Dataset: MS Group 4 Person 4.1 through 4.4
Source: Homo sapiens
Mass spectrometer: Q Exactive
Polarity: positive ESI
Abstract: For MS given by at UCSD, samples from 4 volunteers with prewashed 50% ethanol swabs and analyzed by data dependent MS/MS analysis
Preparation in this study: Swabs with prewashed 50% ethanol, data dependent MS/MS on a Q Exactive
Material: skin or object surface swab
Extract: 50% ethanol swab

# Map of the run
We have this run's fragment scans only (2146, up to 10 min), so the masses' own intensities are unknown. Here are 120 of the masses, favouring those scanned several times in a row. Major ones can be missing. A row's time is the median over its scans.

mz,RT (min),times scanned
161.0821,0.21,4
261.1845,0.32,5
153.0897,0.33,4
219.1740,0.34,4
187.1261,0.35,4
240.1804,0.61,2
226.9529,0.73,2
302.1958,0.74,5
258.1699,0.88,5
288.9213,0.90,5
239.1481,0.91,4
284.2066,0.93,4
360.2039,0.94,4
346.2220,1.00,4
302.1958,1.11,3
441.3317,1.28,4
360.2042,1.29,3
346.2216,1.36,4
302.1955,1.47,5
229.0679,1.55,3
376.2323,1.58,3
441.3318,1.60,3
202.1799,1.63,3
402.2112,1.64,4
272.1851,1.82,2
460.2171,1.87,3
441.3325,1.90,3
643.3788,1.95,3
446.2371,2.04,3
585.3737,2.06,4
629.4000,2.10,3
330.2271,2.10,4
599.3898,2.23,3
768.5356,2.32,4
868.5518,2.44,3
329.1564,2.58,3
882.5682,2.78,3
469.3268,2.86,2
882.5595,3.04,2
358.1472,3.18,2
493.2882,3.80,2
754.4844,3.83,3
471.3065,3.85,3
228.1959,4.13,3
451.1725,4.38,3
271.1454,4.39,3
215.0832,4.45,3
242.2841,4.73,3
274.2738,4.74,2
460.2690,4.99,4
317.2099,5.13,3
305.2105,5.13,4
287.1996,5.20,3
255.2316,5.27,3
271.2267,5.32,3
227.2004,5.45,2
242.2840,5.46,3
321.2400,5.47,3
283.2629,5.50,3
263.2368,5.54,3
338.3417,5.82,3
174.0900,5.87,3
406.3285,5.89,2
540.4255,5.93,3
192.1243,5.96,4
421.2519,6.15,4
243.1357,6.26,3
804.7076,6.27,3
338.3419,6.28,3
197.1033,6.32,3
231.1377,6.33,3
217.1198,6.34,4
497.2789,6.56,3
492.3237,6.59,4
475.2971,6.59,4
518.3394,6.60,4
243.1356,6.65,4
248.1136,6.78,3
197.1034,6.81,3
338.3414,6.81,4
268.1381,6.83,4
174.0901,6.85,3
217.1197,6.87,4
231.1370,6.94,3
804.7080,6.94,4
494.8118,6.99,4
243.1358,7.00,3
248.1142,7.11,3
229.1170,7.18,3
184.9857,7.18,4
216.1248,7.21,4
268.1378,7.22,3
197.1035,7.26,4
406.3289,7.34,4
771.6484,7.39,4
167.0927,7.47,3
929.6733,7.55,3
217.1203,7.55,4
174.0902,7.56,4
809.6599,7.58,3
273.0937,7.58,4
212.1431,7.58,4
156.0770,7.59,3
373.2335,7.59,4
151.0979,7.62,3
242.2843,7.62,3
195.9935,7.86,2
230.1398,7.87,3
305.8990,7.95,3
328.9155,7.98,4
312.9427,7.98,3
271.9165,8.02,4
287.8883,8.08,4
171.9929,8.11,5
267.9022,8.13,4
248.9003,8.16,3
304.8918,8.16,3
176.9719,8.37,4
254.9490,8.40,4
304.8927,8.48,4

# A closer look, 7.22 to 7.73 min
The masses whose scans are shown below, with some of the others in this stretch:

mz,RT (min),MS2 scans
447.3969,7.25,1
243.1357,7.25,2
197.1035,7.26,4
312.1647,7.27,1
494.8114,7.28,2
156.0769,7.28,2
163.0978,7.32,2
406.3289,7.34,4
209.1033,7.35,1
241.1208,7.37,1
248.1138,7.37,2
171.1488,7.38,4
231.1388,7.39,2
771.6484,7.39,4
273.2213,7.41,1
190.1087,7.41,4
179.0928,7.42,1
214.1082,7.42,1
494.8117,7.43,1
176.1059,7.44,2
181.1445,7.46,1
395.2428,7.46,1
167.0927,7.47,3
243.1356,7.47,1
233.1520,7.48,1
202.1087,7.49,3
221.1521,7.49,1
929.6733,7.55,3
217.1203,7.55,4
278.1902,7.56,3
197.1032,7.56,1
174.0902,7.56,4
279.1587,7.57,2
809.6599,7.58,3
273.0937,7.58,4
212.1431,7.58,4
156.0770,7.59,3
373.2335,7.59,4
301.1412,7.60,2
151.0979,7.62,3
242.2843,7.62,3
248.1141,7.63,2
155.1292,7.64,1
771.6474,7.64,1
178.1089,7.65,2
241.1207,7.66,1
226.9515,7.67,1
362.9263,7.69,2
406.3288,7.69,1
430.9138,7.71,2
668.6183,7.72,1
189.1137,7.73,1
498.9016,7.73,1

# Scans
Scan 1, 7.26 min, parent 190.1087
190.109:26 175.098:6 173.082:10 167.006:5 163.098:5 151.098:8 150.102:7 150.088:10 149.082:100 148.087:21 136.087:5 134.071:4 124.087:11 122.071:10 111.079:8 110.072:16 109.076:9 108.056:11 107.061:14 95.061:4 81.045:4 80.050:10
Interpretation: The ion is C9H12N5+.
Peaks: 80.050 C5H6N+; 81.045 C4H5N2+; 95.061 C5H7N2+; 107.061 C6H7N2+; 108.056 C5H6N3+; 109.076 C6H9N2+; 110.072 C5H8N3+; 122.071 C6H8N3+; 124.087 C6H10N3+; 134.071 C7H8N3+; 136.087 C7H10N3+; 148.087 C8H10N3+; 149.082 C7H9N4+; 150.102 C8H12N3+; 151.098 C7H11N4+; 163.098 C8H11N4+; 173.082 C9H9N4+; 190.109 C9H12N5+ precursor

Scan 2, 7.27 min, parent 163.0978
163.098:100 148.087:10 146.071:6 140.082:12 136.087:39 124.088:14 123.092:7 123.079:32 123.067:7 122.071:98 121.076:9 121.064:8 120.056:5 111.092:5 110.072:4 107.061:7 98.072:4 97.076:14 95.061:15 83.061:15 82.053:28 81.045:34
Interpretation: The ion is C8H11N4+.
Peaks: 81.045 C4H5N2+; 83.061 C4H7N2+; 95.061 C5H7N2+; 97.076 C5H9N2+; 98.072 C4H8N3+; 107.061 C6H7N2+; 110.072 C5H8N3+; 120.056 C6H6N3+; 121.076 C7H9N2+; 122.071 C6H8N3+; 123.067 C5H7N4+; 123.079 C6H9N3+•; 123.092 C7H11N2+; 124.088 C6H10N3+; 136.087 C7H10N3+; 146.071 C8H8N3+; 163.098 C8H11N4+ precursor

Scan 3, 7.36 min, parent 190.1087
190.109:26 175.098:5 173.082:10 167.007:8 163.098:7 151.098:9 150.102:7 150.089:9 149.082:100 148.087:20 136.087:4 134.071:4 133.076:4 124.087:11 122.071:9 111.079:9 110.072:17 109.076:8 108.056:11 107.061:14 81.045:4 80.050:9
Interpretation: The ion is C9H12N5+.
Peaks: 80.050 C5H6N+; 81.045 C4H5N2+; 107.061 C6H7N2+; 108.056 C5H6N3+; 109.076 C6H9N2+; 110.072 C5H8N3+; 122.071 C6H8N3+; 124.087 C6H10N3+; 133.076 C8H9N2+; 134.071 C7H8N3+; 136.087 C7H10N3+; 148.087 C8H10N3+; 149.082 C7H9N4+; 150.102 C8H12N3+; 151.098 C7H11N4+; 163.098 C8H11N4+; 173.082 C9H9N4+; 190.109 C9H12N5+ precursor

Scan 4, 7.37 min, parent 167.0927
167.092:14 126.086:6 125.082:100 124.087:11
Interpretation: C7H11N4O+; most likely C7H10N4O as [M+H]+. No structure assigned. Likely class: Organonitrogen compounds.
Possible structures for C7H10N4O [M+H]+ (probability): CC(=O)Nc1nc(C)nc(C)n1 (in silico) 6%; CC(=O)Nc1nnc(C)c(C)n1 (in silico) 5%; N-[6-(methylamino)pyrimidin-4-yl]acetamide, CNc1cc(NC(C)=O)ncn1 4%; not listed 85%
Peaks: 124.087 C6H10N3+; 125.082 C5H9N4+; 167.092 C7H11N4O+ precursor

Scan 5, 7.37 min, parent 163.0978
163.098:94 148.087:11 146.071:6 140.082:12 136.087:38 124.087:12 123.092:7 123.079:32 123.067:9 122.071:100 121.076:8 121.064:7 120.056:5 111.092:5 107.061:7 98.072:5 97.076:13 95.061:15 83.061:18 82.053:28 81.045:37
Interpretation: The ion is C8H11N4+.
Peaks: 81.045 C4H5N2+; 83.061 C4H7N2+; 95.061 C5H7N2+; 97.076 C5H9N2+; 98.072 C4H8N3+; 107.061 C6H7N2+; 120.056 C6H6N3+; 121.076 C7H9N2+; 122.071 C6H8N3+; 123.067 C5H7N4+; 123.079 C6H9N3+•; 123.092 C7H11N2+; 124.087 C6H10N3+; 136.087 C7H10N3+; 146.071 C8H8N3+; 163.098 C8H11N4+ precursor

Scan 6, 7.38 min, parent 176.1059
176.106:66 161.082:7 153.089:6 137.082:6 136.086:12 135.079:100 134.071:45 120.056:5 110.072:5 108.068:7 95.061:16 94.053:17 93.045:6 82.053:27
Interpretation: Small ions: 134.071 C7H8N3+.

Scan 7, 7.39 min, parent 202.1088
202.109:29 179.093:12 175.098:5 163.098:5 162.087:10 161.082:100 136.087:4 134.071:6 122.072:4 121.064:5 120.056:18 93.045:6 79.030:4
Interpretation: The ion is C10H12N5+.
Peaks: 79.030 C4H3N2+; 93.045 C5H5N2+; 120.056 C6H6N3+; 122.072 C6H8N3+; 134.071 C7H8N3+; 136.087 C7H10N3+; 161.082 C8H9N4+; 163.098 C8H11N4+; 175.098 C9H11N4+; 202.109 C10H12N5+ precursor

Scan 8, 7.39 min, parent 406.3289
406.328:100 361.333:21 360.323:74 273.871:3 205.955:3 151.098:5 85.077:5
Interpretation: Best ion formula, uncertain: C23H45NNaO3+. This scan alone may not settle the call.
Possible structures for C23H45NO3 [M+Na]+ (probability): 11-(dodecanoylamino)undecanoic acid, CCCCCCCCCCCC(=O)NCCCCCCCCCCC(=O)O 7%; Serinolamide A, CCCCCCCCCCCCCC=CCCC(=O)N(C)C(CO)COC 4%; not listed 89%
Peaks: 360.323 C22H43NNaO+; 406.328 C23H45NNaO3+ precursor

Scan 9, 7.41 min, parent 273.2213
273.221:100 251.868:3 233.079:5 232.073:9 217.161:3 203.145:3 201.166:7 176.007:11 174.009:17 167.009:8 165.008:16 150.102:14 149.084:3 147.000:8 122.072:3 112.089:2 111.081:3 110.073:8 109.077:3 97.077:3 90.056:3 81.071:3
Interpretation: Small ions: 111.081 C7H11O+.

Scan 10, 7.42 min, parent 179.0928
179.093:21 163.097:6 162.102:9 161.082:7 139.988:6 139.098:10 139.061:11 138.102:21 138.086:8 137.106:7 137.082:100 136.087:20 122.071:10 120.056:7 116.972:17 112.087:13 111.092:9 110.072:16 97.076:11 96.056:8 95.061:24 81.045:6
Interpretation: C8H11N4O+; most likely C8H10N4O as [M+H]+. No structure assigned.
Peaks: 81.045 C4H5N2+; 95.061 C5H7N2+; 96.056 C4H6N3+; 97.076 C5H9N2+; 110.072 C5H8N3+; 111.092 C6H11N2+; 112.087 C5H10N3+; 120.056 C6H6N3+; 122.071 C6H8N3+; 136.087 C7H10N3+; 137.082 C6H9N4+; 139.061 C5H7N4O+; 161.082 C8H9N4+; 179.093 C8H11N4O+ precursor

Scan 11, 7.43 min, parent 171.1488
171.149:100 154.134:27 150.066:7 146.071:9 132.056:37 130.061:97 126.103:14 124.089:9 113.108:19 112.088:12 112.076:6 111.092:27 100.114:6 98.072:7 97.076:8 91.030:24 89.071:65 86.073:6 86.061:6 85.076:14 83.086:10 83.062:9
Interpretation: Small ions: 126.103 C6H12N3+, 113.108 C6H13N2+, 112.076 C6H10NO+, 111.092 C6H11N2+, 98.072 C4H8N3+, 97.076 C5H9N2+, 89.071 C3H9N2O+, 85.076 C4H9N2+, 83.086 C6H11+.

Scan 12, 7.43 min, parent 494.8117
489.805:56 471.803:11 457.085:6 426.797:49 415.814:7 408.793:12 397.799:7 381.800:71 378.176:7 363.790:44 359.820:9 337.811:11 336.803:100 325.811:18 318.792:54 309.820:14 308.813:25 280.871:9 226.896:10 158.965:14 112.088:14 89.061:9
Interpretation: Reads as inorganic or metal-containing ion.

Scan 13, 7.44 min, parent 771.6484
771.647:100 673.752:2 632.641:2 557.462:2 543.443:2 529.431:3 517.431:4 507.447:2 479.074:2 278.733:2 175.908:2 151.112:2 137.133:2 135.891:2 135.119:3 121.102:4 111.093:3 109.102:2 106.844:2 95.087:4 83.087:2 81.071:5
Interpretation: Best ion formula, uncertain: C49H87O6+.

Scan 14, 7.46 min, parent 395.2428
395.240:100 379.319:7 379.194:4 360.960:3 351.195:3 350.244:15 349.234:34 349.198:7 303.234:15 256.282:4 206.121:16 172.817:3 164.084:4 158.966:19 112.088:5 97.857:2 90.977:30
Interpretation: Best ion formula, uncertain: C20H36NaO6+.

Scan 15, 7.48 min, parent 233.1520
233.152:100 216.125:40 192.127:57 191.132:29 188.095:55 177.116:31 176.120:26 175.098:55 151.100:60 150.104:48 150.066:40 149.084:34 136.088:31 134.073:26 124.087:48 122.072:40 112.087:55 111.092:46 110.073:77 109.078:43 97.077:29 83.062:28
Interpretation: Neutral losses: C2H7N to 188.095. Small ions: 124.087 C6H10N3+, 122.072 C6H8N3+, 112.087 C5H10N3+, 111.092 C6H11N2+.

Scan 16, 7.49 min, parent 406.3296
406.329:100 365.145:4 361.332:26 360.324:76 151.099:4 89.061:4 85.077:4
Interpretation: Best ion formula, uncertain: C23H45NNaO3+. This scan alone may not settle the call.
Possible structures for C23H45NO3 [M+Na]+ (probability): 11-(dodecanoylamino)undecanoic acid, CCCCCCCCCCCC(=O)NCCCCCCCCCCC(=O)O 6%; Serinolamide A, CCCCCCCCCCCCCC=CCCC(=O)N(C)C(CO)COC 3%; not listed 91%
Peaks: 360.324 C22H43NNaO+; 406.329 C23H45NNaO3+ precursor

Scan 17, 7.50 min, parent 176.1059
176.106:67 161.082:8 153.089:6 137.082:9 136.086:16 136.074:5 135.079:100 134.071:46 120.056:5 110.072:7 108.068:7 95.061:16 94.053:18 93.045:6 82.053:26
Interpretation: Small ions: 134.071 C7H8N3+, 110.072 C5H8N3+.

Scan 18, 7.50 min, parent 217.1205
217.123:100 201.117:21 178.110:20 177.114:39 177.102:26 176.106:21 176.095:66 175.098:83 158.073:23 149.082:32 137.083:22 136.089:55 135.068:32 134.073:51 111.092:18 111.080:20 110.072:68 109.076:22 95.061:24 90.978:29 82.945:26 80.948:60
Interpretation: Small ions: 137.083 C6H9N4+, 111.092 C6H11N2+, 110.072 C5H8N3+, 109.076 C6H9N2+, 95.061 C5H7N2+. Possible markers: 110.072 (histidine immonium).

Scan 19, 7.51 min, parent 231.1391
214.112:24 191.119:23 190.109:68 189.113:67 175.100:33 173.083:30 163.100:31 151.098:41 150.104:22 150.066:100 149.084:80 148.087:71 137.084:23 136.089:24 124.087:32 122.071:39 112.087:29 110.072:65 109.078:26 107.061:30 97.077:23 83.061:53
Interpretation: Small ions: 124.087 C6H10N3+, 112.087 C5H10N3+, 110.072 C5H8N3+, 83.061 C4H7N2+. Possible markers: 110.072 (histidine immonium).

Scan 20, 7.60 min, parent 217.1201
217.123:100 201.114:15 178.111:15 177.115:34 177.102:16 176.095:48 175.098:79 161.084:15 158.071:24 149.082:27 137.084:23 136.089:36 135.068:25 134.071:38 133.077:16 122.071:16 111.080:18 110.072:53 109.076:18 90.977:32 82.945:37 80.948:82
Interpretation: Small ions: 158.071 C9H8N3+, 134.071 C7H8N3+, 122.071 C6H8N3+, 110.072 C5H8N3+, 109.076 C6H9N2+. Possible markers: 110.072 (histidine immonium).

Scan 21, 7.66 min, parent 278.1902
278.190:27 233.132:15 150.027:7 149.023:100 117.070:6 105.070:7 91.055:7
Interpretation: The ion is C20H24N+. Much of the strong signal is not assigned to this ion.

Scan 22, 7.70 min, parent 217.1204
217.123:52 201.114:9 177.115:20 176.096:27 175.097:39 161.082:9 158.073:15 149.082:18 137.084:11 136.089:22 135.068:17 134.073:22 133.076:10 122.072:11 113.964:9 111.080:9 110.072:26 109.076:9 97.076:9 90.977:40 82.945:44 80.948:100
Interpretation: Small ions: 161.082 C8H9N4+, 122.072 C6H8N3+, 110.072 C5H8N3+, 109.076 C6H9N2+, 97.076 C5H9N2+. Possible markers: 110.072 (histidine immonium).

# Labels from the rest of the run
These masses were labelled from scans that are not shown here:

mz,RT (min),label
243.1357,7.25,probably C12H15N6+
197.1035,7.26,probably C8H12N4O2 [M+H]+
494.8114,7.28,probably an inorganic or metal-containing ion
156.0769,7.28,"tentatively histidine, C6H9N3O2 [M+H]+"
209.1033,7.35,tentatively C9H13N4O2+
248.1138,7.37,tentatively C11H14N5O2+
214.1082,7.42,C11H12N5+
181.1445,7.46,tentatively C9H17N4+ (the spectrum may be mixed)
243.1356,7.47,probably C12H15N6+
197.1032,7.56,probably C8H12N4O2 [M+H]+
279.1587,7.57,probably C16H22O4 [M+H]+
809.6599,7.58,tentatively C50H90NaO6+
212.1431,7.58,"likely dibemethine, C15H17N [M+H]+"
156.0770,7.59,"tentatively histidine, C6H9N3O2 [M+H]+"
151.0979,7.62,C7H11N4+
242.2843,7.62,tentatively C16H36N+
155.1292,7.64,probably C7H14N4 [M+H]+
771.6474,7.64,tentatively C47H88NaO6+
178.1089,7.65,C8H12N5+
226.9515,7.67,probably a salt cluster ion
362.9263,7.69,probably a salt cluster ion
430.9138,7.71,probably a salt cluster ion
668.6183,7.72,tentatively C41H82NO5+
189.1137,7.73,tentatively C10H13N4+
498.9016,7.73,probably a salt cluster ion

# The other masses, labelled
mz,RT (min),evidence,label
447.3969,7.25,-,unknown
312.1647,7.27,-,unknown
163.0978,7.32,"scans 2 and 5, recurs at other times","C8H11N4+ (perhaps background, or a peak's tail)"
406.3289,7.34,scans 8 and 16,tentatively C23H45NNaO3+
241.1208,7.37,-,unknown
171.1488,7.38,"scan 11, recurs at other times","unknown (perhaps background, or a peak's tail)"
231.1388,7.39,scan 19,unknown
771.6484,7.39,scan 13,tentatively C49H87O6+
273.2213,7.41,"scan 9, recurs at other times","unknown (perhaps background, or a peak's tail)"
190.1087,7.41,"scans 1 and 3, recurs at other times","C9H12N5+ (perhaps background, or a peak's tail)"
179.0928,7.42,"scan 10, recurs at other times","probably C8H10N4O [M+H]+ (perhaps background, or a peak's tail)"
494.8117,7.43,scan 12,probably an inorganic or metal-containing ion
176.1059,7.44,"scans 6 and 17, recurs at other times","unknown (perhaps background, or a peak's tail)"
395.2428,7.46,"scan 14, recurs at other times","tentatively C20H36NaO6+ (perhaps background, or a peak's tail)"
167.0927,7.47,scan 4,probably C7H10N4O [M+H]+
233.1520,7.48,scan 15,unknown
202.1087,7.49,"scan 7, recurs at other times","C10H12N5+ (perhaps background, or a peak's tail)"
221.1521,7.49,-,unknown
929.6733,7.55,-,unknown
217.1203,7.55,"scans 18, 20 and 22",unknown
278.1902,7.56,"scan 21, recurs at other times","probably C20H24N+ (the spectrum may be mixed) (perhaps background, or a peak's tail)"
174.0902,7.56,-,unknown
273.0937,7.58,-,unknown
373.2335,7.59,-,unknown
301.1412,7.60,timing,probably [M+Na]+ of the molecule that gives 279.1587 (C16H22O4)
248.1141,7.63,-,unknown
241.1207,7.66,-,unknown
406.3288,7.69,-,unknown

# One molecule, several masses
- At 7.57 min, 2 masses probably come from one molecule, C16H22O4: 279.1587 [M+H]+ and 301.1412 [M+Na]+.